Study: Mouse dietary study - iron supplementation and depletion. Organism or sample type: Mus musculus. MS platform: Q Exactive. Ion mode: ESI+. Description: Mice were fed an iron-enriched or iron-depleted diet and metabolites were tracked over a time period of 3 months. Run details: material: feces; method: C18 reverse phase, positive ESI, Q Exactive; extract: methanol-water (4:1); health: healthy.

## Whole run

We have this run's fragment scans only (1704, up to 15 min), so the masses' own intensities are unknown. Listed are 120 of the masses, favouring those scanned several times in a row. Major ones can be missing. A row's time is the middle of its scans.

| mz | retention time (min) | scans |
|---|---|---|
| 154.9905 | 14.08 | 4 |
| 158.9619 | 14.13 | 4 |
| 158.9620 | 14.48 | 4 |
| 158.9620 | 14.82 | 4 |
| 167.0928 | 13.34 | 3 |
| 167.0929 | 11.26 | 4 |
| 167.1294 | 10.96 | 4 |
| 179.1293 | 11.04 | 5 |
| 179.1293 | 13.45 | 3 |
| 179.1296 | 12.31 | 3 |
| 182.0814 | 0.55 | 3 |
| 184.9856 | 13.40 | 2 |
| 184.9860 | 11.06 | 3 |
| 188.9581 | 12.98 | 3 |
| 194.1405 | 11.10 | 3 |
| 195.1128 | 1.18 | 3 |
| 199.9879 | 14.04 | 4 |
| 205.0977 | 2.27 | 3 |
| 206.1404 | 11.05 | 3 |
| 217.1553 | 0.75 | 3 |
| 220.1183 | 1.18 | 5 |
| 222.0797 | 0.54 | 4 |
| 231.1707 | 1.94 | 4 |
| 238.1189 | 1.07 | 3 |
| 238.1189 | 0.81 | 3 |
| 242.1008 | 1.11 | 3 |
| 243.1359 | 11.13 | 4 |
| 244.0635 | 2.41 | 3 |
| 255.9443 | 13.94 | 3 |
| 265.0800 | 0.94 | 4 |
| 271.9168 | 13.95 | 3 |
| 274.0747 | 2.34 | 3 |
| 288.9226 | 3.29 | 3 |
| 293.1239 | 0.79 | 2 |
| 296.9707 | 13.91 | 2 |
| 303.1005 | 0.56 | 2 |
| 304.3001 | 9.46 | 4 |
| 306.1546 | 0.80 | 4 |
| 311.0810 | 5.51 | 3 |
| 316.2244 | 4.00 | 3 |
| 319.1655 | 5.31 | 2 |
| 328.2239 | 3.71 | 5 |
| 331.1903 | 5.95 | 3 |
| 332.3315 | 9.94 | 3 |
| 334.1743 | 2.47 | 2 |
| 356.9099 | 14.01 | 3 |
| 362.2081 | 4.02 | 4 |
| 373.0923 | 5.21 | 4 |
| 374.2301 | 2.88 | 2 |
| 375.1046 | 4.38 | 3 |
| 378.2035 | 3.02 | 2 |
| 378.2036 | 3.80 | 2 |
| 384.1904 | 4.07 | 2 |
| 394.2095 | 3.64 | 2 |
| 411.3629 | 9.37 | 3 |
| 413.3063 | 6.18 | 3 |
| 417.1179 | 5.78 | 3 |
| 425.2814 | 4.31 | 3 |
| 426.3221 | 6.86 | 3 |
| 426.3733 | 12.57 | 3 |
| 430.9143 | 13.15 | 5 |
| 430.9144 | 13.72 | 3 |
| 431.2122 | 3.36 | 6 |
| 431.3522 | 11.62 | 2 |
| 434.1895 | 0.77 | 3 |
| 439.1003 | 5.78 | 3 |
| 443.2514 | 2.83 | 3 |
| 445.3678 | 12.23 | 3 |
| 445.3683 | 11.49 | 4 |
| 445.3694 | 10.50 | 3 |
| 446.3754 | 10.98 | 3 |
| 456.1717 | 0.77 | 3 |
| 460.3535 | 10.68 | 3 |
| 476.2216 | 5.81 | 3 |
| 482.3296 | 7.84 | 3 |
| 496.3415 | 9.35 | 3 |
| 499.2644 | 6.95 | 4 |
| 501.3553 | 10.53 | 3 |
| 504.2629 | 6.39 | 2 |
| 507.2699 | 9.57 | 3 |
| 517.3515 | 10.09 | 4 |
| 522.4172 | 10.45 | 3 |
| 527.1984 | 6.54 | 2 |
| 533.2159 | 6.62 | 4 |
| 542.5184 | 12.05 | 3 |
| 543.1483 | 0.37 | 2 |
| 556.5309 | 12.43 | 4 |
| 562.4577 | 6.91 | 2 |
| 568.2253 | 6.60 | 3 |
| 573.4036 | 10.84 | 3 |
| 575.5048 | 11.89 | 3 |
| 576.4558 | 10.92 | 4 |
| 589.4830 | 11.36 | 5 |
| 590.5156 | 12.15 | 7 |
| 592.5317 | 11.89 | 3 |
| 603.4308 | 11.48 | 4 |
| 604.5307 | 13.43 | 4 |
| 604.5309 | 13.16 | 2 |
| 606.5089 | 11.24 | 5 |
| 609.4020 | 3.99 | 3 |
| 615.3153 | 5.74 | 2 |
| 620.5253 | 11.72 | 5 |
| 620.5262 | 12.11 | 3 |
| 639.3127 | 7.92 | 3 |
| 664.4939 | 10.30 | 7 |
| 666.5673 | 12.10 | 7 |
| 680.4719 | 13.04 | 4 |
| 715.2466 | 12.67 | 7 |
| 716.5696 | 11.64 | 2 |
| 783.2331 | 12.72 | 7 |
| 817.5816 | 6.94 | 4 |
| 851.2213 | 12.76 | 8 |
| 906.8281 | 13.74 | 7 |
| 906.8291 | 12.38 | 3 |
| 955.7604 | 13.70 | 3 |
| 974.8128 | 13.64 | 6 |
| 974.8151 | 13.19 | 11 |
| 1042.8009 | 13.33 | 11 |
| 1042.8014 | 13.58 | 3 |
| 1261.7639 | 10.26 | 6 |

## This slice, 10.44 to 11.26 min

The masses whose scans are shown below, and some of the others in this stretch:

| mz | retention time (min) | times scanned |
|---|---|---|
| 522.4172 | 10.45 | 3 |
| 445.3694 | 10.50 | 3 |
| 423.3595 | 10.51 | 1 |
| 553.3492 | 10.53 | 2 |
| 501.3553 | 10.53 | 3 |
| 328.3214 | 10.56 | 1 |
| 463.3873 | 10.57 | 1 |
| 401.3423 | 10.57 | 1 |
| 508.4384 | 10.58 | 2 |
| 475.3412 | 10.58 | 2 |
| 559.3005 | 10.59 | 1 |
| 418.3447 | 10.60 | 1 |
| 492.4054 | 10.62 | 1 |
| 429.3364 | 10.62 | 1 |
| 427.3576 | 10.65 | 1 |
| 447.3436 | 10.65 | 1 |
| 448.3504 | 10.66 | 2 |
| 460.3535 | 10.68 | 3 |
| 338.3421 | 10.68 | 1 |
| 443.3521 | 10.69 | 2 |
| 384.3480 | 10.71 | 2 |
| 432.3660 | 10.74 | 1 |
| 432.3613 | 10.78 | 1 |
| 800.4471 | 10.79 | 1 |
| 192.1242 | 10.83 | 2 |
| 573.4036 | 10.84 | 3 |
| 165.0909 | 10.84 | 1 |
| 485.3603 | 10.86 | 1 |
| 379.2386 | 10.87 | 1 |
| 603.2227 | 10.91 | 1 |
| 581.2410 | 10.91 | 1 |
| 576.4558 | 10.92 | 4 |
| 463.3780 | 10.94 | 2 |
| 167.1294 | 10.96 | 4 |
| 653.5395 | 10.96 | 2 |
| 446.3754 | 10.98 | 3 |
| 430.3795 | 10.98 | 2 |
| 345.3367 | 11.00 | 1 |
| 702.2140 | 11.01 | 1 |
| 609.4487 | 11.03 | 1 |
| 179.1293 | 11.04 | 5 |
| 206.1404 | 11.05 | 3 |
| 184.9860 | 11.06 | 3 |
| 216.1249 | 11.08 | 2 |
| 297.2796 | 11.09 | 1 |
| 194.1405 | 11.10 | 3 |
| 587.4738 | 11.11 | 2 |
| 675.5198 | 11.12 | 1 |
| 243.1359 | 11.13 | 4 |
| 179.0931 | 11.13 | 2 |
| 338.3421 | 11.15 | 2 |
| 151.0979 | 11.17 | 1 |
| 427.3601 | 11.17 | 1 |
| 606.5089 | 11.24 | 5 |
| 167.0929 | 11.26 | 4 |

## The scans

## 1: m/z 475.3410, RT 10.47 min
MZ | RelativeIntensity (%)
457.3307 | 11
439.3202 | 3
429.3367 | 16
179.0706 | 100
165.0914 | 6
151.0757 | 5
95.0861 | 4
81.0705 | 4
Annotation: Ion formula probably C29H47O5+. A better scan would help confirm this. Estimated probability 0.83.
Annotated peaks:
  m/z 81.0705 C6H9+
  m/z 151.0757 C9H11O2+
  m/z 165.0914 C10H13O2+
  m/z 179.0706 C10H11O3+
  m/z 429.3367 C28H45O3+ loss of CH2O2
  m/z 457.3307 C29H45O4+ loss of H2O

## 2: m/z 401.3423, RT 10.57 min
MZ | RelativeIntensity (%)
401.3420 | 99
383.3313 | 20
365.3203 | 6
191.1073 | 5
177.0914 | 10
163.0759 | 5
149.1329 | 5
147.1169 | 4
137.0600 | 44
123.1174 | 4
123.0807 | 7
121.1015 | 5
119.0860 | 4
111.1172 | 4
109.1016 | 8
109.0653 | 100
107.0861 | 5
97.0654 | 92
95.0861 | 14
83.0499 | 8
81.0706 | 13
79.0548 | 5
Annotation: C27H45O2+; most likely C27H44O2 as [M+H]+. No structure assigned. Estimated probability 0.98.
Structure candidates for C27H44O2 [M+H]+, most likely first:
  CC(C)CC(O)CC(C)C1CCC2C3CCC4=CC(=O)CCC4(C)C3CCC12C: 0.07
  3-oxocholest-4-en-26-ol, CC(CO)CCCC(C)C1CCC2C3CCC4=CC(=O)CCC4(C)C3CCC12C: 0.06
  not listed: 0.87
Annotated peaks:
  m/z 79.0548 C6H7+
  m/z 81.0706 C6H9+
  m/z 83.0499 C5H7O+
  m/z 95.0861 C7H11+
  m/z 97.0654 C6H9O+
  m/z 107.0861 C8H11+
  m/z 109.0653 C7H9O+
  m/z 109.1016 C8H13+
  m/z 111.1172 C8H15+
  m/z 119.0860 C9H11+
  m/z 121.1015 C9H13+
  m/z 123.0807 C8H11O+
  m/z 123.1174 C9H15+
  m/z 137.0600 C8H9O2+
  m/z 147.1169 C11H15+
  m/z 149.1329 C11H17+
  m/z 163.0759 C10H11O2+
  m/z 177.0914 C11H13O2+
  m/z 191.1073 C12H15O2+
  m/z 365.3203 C27H41+ loss of 2 H2O
  m/z 383.3313 C27H43O+ loss of H2O
  m/z 401.3420 precursor

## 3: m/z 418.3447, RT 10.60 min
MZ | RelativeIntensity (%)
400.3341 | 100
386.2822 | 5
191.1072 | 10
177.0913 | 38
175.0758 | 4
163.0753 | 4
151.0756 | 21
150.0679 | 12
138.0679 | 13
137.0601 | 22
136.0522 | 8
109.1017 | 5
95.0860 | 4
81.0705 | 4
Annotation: Precursor loses H2O to 400.3341. Tentative formulas, best first: C25H44N3O2+ 0.57; C24H49ClNO2+ 0.16. Top candidate: [M+H]+ of C25H43N3O2. If C25H44N3O2+: assigned product ions: 400.3341 C25H42N3O+, 191.1072 C12H15O2+, 177.0913 C11H13O2+, 175.0758 C11H11O2+, 151.0756 C9H11O2+, 137.0601 C8H9O2+, 109.1017 C8H13+, 95.0860 C7H11+. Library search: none.

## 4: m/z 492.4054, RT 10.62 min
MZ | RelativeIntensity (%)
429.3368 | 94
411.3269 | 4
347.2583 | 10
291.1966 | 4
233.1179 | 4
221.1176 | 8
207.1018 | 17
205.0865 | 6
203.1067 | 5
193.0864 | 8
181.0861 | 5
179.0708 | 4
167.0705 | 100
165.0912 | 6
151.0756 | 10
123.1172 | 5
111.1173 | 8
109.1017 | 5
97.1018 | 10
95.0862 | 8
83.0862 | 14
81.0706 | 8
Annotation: Ion formula probably C30H54NO4+. Estimated probability 0.53.
Annotated peaks:
  m/z 81.0706 C6H9+
  m/z 83.0862 C6H11+
  m/z 95.0862 C7H11+
  m/z 97.1018 C7H13+
  m/z 109.1017 C8H13+
  m/z 111.1173 C8H15+
  m/z 123.1172 C9H15+
  m/z 151.0756 C9H11O2+
  m/z 165.0912 C10H13O2+
  m/z 167.0705 C9H11O3+
  m/z 179.0708 C10H11O3+
  m/z 181.0861 C10H13O3+
  m/z 193.0864 C11H13O3+
  m/z 203.1067 C13H15O2+
  m/z 205.0865 C12H13O3+
  m/z 207.1018 C12H15O3+
  m/z 221.1176 C13H17O3+
  m/z 347.2583 C22H35O3+ loss of C8H19NO
  m/z 411.3269 C28H43O2+
  m/z 429.3368 C28H45O3+

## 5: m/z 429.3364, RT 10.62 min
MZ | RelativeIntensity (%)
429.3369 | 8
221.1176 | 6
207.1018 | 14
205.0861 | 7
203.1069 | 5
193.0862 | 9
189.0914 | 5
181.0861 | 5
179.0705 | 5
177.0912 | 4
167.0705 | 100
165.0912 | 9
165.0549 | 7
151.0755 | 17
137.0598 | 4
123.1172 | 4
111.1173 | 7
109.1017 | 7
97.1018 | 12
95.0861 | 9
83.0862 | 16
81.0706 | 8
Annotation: Ion formula C28H45O3+; adduct and structure open. Estimated probability 0.99.
Annotated peaks:
  m/z 81.0706 C6H9+
  m/z 83.0862 C6H11+
  m/z 95.0861 C7H11+
  m/z 97.1018 C7H13+
  m/z 109.1017 C8H13+
  m/z 111.1173 C8H15+
  m/z 123.1172 C9H15+
  m/z 151.0755 C9H11O2+
  m/z 165.0549 C9H9O3+
  m/z 165.0912 C10H13O2+
  m/z 167.0705 C9H11O3+
  m/z 177.0912 C11H13O2+
  m/z 179.0705 C10H11O3+
  m/z 181.0861 C10H13O3+
  m/z 189.0914 C12H13O2+
  m/z 193.0862 C11H13O3+
  m/z 203.1069 C13H15O2+
  m/z 205.0861 C12H13O3+
  m/z 207.1018 C12H15O3+
  m/z 221.1176 C13H17O3+
  m/z 429.3369 precursor

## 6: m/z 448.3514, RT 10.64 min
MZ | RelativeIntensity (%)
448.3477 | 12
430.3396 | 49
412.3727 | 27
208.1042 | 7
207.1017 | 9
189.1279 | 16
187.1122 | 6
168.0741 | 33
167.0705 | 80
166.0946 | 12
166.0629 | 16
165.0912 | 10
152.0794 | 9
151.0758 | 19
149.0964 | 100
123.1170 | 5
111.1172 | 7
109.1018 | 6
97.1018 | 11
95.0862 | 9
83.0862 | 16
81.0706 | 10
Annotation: Low-mass fragments fit 149.0964 C10H13O+, 123.1170 C9H15+, 111.1172 C8H15+, 109.1018 C8H13+, 97.1018 C7H13+, 95.0862 C7H11+, 83.0862 C6H11+, 81.0706 C6H9+. No formula scored well. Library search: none.

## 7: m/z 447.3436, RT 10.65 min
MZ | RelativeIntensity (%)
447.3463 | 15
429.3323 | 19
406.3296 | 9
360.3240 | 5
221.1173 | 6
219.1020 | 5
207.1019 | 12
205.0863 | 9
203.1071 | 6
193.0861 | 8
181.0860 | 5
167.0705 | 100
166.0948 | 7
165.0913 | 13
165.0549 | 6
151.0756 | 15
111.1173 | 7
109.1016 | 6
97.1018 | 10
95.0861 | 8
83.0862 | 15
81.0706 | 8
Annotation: Formula only (level 4): ion C23H47N2O6+; adduct uncertain.
Annotated peaks:
  m/z 81.0706 C6H9+
  m/z 83.0862 C6H11+
  m/z 95.0861 C7H11+
  m/z 97.1018 C7H13+
  m/z 109.1016 C8H13+
  m/z 111.1173 C8H15+
  m/z 151.0756 C9H11O2+
  m/z 165.0549 C9H9O3+
  m/z 165.0913 C10H13O2+
  m/z 167.0705 C9H11O3+
  m/z 181.0860 C10H13O3+
  m/z 193.0861 C11H13O3+
  m/z 203.1071 C13H15O2+
  m/z 205.0863 C12H13O3+
  m/z 207.1019 C12H15O3+
  m/z 219.1020 C13H15O3+
  m/z 221.1173 C13H17O3+
  m/z 429.3323 C23H45N2O5+ loss of H2O
  m/z 447.3463 precursor

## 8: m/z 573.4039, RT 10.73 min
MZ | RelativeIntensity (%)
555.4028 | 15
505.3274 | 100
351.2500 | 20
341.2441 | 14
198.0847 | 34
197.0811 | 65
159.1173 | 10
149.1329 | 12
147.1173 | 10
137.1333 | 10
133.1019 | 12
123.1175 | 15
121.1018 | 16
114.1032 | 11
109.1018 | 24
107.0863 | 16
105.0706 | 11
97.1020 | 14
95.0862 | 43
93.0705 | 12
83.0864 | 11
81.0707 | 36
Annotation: Low-mass fragments fit 159.1173 C12H15+, 149.1329 C11H17+, 147.1173 C11H15+, 137.1333 C10H17+, 133.1019 C10H13+, 123.1175 C9H15+, 121.1018 C9H13+, 109.1018 C8H13+, 107.0863 C8H11+, 105.0706 C8H9+, 97.1020 C7H13+, 95.0862 C7H11+, 93.0705 C7H9+, 83.0864 C6H11+, 81.0707 C6H9+. No formula scored well. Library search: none.

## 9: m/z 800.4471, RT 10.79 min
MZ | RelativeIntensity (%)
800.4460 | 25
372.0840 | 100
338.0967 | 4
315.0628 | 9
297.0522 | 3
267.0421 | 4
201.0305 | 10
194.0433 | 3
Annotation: Ion formula probably C41H67N3NaO9S+. Estimated probability 0.50.
Structure candidates for C41H67N3O9S [M+Na]+, most likely first:
  CC(=O)NC(CCC(=O)NC(CSCc1c(O)c(C)c(C)c2c1CCC(C)(CCCC(C)CCCC(C)CCCC(C)C)O2)C(=O)NCC(=O)O)C(=O)O (in silico): 0.14
  not listed: 0.86

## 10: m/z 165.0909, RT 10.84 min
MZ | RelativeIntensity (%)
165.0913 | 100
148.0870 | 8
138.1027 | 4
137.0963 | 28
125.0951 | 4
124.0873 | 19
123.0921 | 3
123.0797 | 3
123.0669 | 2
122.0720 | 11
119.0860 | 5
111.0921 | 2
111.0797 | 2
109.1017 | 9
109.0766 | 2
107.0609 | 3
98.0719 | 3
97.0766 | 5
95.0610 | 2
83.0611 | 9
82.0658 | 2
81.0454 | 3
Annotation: Ion formula C10H13O2+; adduct and structure open. May be an in-source fragment.

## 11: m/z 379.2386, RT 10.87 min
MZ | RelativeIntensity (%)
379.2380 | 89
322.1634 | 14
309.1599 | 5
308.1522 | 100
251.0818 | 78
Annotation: [M+H]+ of C24H30N2O2; best candidate, uncertain: 1,4-bis(pentylamino)anthracene-9,10-dione, CCCCCNc1ccc(NCCCCC)c2c1C(=O)c1ccccc1C2=O. Estimated probability 0.51.
Structure candidates for C24H30N2O2 [M+H]+, most likely first:
  1,4-bis(pentylamino)anthracene-9,10-dione, CCCCCNc1ccc(NCCCCC)c2c1C(=O)c1ccccc1C2=O: 0.51
  1,4-bis(3-methylbutylamino)anthracene-9,10-dione, CC(C)CCNc1ccc(NCCC(C)C)c2c1C(=O)c1ccccc1C2=O: 0.10
  not listed: 0.39
Annotated peaks:
  m/z 251.0818 C15H11N2O2+ loss of C9H20
  m/z 308.1522 C19H20N2O2+•
  m/z 309.1599 C19H21N2O2+ loss of C5H10
  m/z 379.2380 precursor

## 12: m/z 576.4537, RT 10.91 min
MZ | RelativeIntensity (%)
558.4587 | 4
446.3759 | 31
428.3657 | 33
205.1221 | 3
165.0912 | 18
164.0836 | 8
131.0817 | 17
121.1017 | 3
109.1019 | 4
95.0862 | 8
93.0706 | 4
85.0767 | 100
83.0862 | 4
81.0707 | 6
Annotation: Low-mass fragments fit 131.0817 C5H11N2O2+, 95.0862 C7H11+, 85.0767 C4H9N2+, 81.0707 C6H9+. No formula scored well. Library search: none.

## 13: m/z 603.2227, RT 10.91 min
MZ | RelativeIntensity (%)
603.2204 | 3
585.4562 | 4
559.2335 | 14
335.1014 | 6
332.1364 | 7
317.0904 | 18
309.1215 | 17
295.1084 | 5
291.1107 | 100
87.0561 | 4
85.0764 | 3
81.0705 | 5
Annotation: Ion formula probably C33H32N4NaO6+. This ion alone may not settle the call. Estimated probability 0.73.
Annotated peaks:
  m/z 81.0705 C6H9+
  m/z 295.1084 C17H15N2O3+
  m/z 332.1364 C18H19N3NaO2+
  m/z 335.1014 C17H16N2NaO4+
  m/z 559.2335 C32H32N4NaO4+ loss of CO2
  m/z 603.2204 precursor

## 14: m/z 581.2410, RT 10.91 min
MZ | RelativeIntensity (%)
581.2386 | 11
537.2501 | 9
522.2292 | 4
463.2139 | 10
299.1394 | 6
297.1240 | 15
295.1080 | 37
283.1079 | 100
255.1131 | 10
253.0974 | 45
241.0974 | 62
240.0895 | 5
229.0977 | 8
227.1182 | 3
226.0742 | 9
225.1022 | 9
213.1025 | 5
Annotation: C33H33N4O6+; most likely C33H32N4O6 as [M+H]+. No structure assigned. Estimated probability 0.72.
Structure candidates for C33H32N4O6 [M+H]+, most likely first:
  C#CC1=C(C)C(=O)NC1=Cc1[nH]c(C=C2N=C(C=C3NC(=O)C(C=C)=C3C)C(C)=C2CCC(=O)O)c(CCC(=O)O)c1C (in silico): 0.07
  C=CC1=C(C)C(=Cc2[nH]c(C=C3NC(=O)C(C=CC(=O)O)=C3C)c(C)c2C=C)N=C1C=C1NC(=O)C(CCC(=O)O)=C1C (in silico): 0.03
  not listed: 0.90
Annotated peaks:
  m/z 213.1025 C13H13N2O+
  m/z 225.1022 C14H13N2O+
  m/z 229.0977 C13H13N2O2+
  m/z 241.0974 C14H13N2O2+
  m/z 253.0974 C15H13N2O2+
  m/z 255.1131 C15H15N2O2+
  m/z 283.1079 C16H15N2O3+
  m/z 295.1080 C17H15N2O3+
  m/z 297.1240 C17H17N2O3+
  m/z 299.1394 C17H19N2O3+
  m/z 537.2501 C32H33N4O4+ loss of CO2
  m/z 581.2386 precursor

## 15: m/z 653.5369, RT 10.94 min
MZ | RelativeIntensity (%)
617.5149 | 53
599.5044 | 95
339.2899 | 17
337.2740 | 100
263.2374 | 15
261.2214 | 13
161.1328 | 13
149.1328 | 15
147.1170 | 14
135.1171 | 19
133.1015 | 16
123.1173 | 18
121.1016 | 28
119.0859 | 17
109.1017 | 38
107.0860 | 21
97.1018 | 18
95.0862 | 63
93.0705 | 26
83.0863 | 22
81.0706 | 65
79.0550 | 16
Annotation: Ion formula probably C39H73O7+.
Annotated peaks:
  m/z 79.0550 C6H7+
  m/z 81.0706 C6H9+
  m/z 83.0863 C6H11+
  m/z 93.0705 C7H9+
  m/z 95.0862 C7H11+
  m/z 97.1018 C7H13+
  m/z 107.0860 C8H11+
  m/z 109.1017 C8H13+
  m/z 119.0859 C9H11+
  m/z 121.1016 C9H13+
  m/z 123.1173 C9H15+
  m/z 133.1015 C10H13+
  m/z 135.1171 C10H15+
  m/z 147.1170 C11H15+
  m/z 149.1328 C11H17+
  m/z 161.1328 C12H17+
  m/z 261.2214 C18H29O+
  m/z 263.2374 C18H31O+
  m/z 337.2740 C21H37O3+
  m/z 339.2899 C21H39O3+
  m/z 599.5044 C39H67O4+ loss of 3 H2O
  m/z 617.5149 C39H69O5+ loss of 2 H2O

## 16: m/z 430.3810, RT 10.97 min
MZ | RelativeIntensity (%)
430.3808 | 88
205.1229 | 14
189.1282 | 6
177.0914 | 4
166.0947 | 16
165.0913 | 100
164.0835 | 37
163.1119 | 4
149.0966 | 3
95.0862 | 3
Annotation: No formula scored well. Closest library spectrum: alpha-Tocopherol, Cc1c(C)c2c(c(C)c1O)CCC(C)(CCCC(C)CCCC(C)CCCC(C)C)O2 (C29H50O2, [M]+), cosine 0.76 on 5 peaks; too weak to name it.

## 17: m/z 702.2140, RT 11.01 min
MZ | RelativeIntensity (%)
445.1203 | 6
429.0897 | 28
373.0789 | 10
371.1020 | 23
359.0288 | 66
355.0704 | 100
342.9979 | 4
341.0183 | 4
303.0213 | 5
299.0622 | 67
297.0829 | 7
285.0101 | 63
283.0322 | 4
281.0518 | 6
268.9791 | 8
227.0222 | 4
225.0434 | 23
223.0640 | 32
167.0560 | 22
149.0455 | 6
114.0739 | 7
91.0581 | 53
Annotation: Reads as siloxane background ion. Estimated probability 0.95.

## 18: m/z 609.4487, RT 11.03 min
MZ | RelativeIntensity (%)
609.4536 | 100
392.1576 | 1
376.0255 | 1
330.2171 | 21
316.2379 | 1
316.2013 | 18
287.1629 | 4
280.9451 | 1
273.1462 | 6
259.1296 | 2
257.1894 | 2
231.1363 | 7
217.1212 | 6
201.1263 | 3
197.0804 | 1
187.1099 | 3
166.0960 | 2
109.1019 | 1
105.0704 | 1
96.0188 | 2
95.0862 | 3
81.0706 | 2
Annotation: Low-mass fragments fit 109.1019 C8H13+, 105.0704 C8H9+, 96.0188 C3H2N3O+, 95.0862 C7H11+, 81.0706 C6H9+. No formula scored well. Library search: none.

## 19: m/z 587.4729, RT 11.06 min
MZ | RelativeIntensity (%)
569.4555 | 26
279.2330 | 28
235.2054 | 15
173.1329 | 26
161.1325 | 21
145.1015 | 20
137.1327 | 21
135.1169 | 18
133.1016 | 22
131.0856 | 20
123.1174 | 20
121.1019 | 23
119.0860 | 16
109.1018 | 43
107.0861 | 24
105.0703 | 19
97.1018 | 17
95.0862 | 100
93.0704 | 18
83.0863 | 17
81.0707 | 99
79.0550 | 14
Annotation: Low-mass fragments fit 173.1329 C13H17+, 161.1325 C12H17+, 145.1015 C11H13+, 137.1327 C10H17+, 135.1169 C10H15+, 133.1016 C10H13+, 131.0856 C10H11+, 123.1174 C9H15+, 121.1019 C9H13+, 119.0860 C9H11+, 109.1018 C8H13+, 107.0861 C8H11+, 105.0703 C8H9+, 97.1018 C7H13+, 95.0862 C7H11+, 93.0704 C7H9+, 83.0863 C6H11+, 81.0707 C6H9+, 79.0550 C6H7+. No formula scored well. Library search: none.

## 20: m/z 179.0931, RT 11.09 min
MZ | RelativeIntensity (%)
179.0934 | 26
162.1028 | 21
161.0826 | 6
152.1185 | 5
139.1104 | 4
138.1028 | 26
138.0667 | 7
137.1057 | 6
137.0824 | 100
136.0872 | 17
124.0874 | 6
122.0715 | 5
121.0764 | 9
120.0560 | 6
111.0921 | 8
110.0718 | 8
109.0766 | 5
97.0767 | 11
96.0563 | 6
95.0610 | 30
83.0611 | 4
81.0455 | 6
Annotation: C8H11N4O+; most likely C8H10N4O as [M+H]+. No structure assigned. Estimated probability 0.81.
Annotated peaks:
  m/z 81.0455 C4H5N2+ loss of C4H6N2O
  m/z 83.0611 C4H7N2+ loss of C4H4N2O
  m/z 95.0610 C5H7N2+ loss of C3H4N2O
  m/z 96.0563 C4H6N3+ loss of C4H5NO
  m/z 97.0767 C5H9N2+ loss of C3H2N2O
  m/z 109.0766 C6H9N2+ loss of C2H2N2O
  m/z 110.0718 C5H8N3+ loss of C3H3NO
  m/z 111.0921 C6H11N2+ loss of C2N2O
  m/z 120.0560 C6H6N3+ loss of C2H5NO
  m/z 121.0764 C7H9N2+ loss of CH2N2O
  m/z 122.0715 C6H8N3+ loss of C2H3NO
  m/z 124.0874 C6H10N3+ loss of C2HNO
  m/z 136.0872 C7H10N3+ loss of HNCO
  m/z 137.0824 C6H9N4+ loss of C2H2O
  m/z 138.0667 C6H8N3O+ loss of C2H3N
  m/z 161.0826 C8H9N4+ loss of H2O
  m/z 179.0934 precursor

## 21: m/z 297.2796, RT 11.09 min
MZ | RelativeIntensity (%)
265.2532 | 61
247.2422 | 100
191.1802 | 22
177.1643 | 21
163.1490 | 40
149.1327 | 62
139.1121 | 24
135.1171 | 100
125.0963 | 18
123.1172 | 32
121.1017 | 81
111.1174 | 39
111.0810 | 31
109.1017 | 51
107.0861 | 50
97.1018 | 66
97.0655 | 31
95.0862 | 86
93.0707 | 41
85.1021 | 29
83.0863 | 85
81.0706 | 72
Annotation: C19H37O2+; most likely C19H36O2 as [M+H]+. No structure assigned. Estimated probability 0.84. Class: Fatty Acyls.
Annotated peaks:
  m/z 81.0706 C6H9+
  m/z 83.0863 C6H11+
  m/z 85.1021 C6H13+
  m/z 93.0707 C7H9+
  m/z 95.0862 C7H11+
  m/z 97.0655 C6H9O+
  m/z 97.1018 C7H13+
  m/z 107.0861 C8H11+
  m/z 109.1017 C8H13+ loss of C11H24O2
  m/z 111.0810 C7H11O+ loss of C12H26O
  m/z 111.1174 C8H15+ loss of C11H22O2
  m/z 121.1017 C9H13+
  m/z 123.1172 C9H15+ loss of C10H22O2
  m/z 125.0963 C8H13O+ loss of C11H24O
  m/z 135.1171 C10H15+
  m/z 139.1121 C9H15O+ loss of C10H22O
  m/z 149.1327 C11H17+
  m/z 163.1490 C12H19+
  m/z 247.2422 C18H31+
  m/z 265.2532 C18H33O+ loss of CH4O

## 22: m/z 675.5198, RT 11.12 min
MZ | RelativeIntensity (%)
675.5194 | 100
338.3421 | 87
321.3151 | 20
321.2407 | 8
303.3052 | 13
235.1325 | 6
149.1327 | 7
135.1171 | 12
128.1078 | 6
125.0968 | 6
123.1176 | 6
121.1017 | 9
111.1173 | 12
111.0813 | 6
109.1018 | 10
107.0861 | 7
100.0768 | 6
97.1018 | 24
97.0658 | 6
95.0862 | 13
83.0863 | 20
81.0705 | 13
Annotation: Low-mass fragments fit 149.1327 C11H17+, 135.1171 C10H15+, 128.1078 C7H14NO+, 125.0968 C8H13O+, 123.1176 C9H15+, 121.1017 C9H13+, 111.1173 C8H15+, 111.0813 C7H11O+, 109.1018 C8H13+, 107.0861 C8H11+, 97.1018 C7H13+, 97.0658 C6H9O+, 95.0862 C7H11+, 83.0863 C6H11+, 81.0705 C6H9+. No formula scored well. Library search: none.

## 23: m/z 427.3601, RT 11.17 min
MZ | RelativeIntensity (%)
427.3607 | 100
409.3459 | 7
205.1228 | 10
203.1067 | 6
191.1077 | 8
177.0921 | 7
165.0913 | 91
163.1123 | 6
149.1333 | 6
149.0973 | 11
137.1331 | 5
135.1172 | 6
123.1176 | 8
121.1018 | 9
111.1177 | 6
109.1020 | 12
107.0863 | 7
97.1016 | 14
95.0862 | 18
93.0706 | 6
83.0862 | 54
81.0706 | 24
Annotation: Low-mass fragments fit 163.1123 C11H15O+, 149.1333 C11H17+, 137.1331 C10H17+, 135.1172 C10H15+, 123.1176 C9H15+, 121.1018 C9H13+, 111.1177 C8H15+, 109.1020 C8H13+, 107.0863 C8H11+, 97.1016 C7H13+, 95.0862 C7H11+, 93.0706 C7H9+, 83.0862 C6H11+, 81.0706 C6H9+. Tentative formulas, best first: C26H51O2S+ 0.09. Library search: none.

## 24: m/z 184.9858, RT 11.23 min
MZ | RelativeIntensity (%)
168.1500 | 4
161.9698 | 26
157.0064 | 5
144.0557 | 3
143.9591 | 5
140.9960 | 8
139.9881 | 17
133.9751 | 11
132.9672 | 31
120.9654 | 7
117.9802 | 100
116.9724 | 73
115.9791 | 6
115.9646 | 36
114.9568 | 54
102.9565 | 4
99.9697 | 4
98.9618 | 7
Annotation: Reads as inorganic or metal-containing ion. Estimated probability 0.80.

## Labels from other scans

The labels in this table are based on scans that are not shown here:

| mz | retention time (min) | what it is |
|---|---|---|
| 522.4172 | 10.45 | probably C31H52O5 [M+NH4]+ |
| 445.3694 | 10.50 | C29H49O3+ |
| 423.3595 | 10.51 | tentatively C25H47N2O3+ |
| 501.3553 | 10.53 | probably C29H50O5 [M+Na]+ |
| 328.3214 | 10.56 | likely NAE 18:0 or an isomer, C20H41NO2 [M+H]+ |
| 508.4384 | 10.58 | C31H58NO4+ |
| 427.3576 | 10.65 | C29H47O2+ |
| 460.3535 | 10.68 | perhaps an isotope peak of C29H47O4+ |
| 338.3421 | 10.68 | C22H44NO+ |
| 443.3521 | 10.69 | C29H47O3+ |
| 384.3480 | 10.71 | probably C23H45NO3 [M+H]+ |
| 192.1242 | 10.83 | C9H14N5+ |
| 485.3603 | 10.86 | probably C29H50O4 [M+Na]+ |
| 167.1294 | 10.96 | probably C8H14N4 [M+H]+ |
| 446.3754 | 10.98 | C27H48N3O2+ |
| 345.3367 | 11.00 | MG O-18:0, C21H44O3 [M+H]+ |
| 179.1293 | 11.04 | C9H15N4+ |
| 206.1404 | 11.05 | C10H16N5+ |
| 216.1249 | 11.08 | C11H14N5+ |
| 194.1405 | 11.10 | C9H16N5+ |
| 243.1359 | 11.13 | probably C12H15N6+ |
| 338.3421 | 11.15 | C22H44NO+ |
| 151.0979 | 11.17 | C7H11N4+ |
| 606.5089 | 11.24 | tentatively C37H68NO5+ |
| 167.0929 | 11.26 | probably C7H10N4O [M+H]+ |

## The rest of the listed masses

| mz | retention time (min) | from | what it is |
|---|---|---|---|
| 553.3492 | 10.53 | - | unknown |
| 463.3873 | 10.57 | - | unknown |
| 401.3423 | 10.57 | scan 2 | probably C27H44O2 [M+H]+ |
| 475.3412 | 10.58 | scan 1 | tentatively C29H47O5+ |
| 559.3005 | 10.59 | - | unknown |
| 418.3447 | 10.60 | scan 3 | unknown |
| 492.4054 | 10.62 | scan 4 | tentatively C30H54NO4+ |
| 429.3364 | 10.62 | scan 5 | C28H45O3+ |
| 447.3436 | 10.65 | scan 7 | C23H47N2O6+ |
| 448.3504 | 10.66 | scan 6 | unknown |
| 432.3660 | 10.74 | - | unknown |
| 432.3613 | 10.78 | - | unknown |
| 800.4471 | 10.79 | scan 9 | tentatively C41H67N3NaO9S+ |
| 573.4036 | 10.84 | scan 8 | unknown |
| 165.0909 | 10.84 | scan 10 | probably C10H13O2+ |
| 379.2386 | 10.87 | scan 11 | tentatively 1,4-bis(pentylamino)anthracene-9,10-dione, C24H30N2O2 [M+H]+, usually a lab contaminant |
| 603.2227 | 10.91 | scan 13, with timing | probably [M+Na]+ of the molecule that gives 581.2410 (C33H32N4O6) |
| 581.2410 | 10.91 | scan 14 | probably C33H32N4O6 [M+H]+ |
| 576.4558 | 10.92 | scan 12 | unknown |
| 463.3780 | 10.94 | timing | probably [M+H]+ of the molecule that gives 485.3603 (C29H50O4) |
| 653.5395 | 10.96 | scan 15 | tentatively C39H73O7+ |
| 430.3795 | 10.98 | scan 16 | unknown |
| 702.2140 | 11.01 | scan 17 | probably a siloxane background ion |
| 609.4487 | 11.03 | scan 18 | unknown |
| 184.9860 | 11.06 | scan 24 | probably an inorganic or metal-containing ion |
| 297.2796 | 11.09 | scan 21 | probably C19H36O2 [M+H]+ |
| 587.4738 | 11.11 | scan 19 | unknown |
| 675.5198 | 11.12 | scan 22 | unknown |
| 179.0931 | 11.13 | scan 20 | probably C8H10N4O [M+H]+ |
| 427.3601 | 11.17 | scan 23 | unknown |

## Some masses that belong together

- At 10.86 min, 2 masses probably come from one molecule, C29H50O4: 485.3603 [M+Na]+ and 463.3780 [M+H]+.
- At 10.91 min, 2 masses probably come from one molecule, C33H32N4O6: 581.2410 [M+H]+ and 603.2227 [M+Na]+.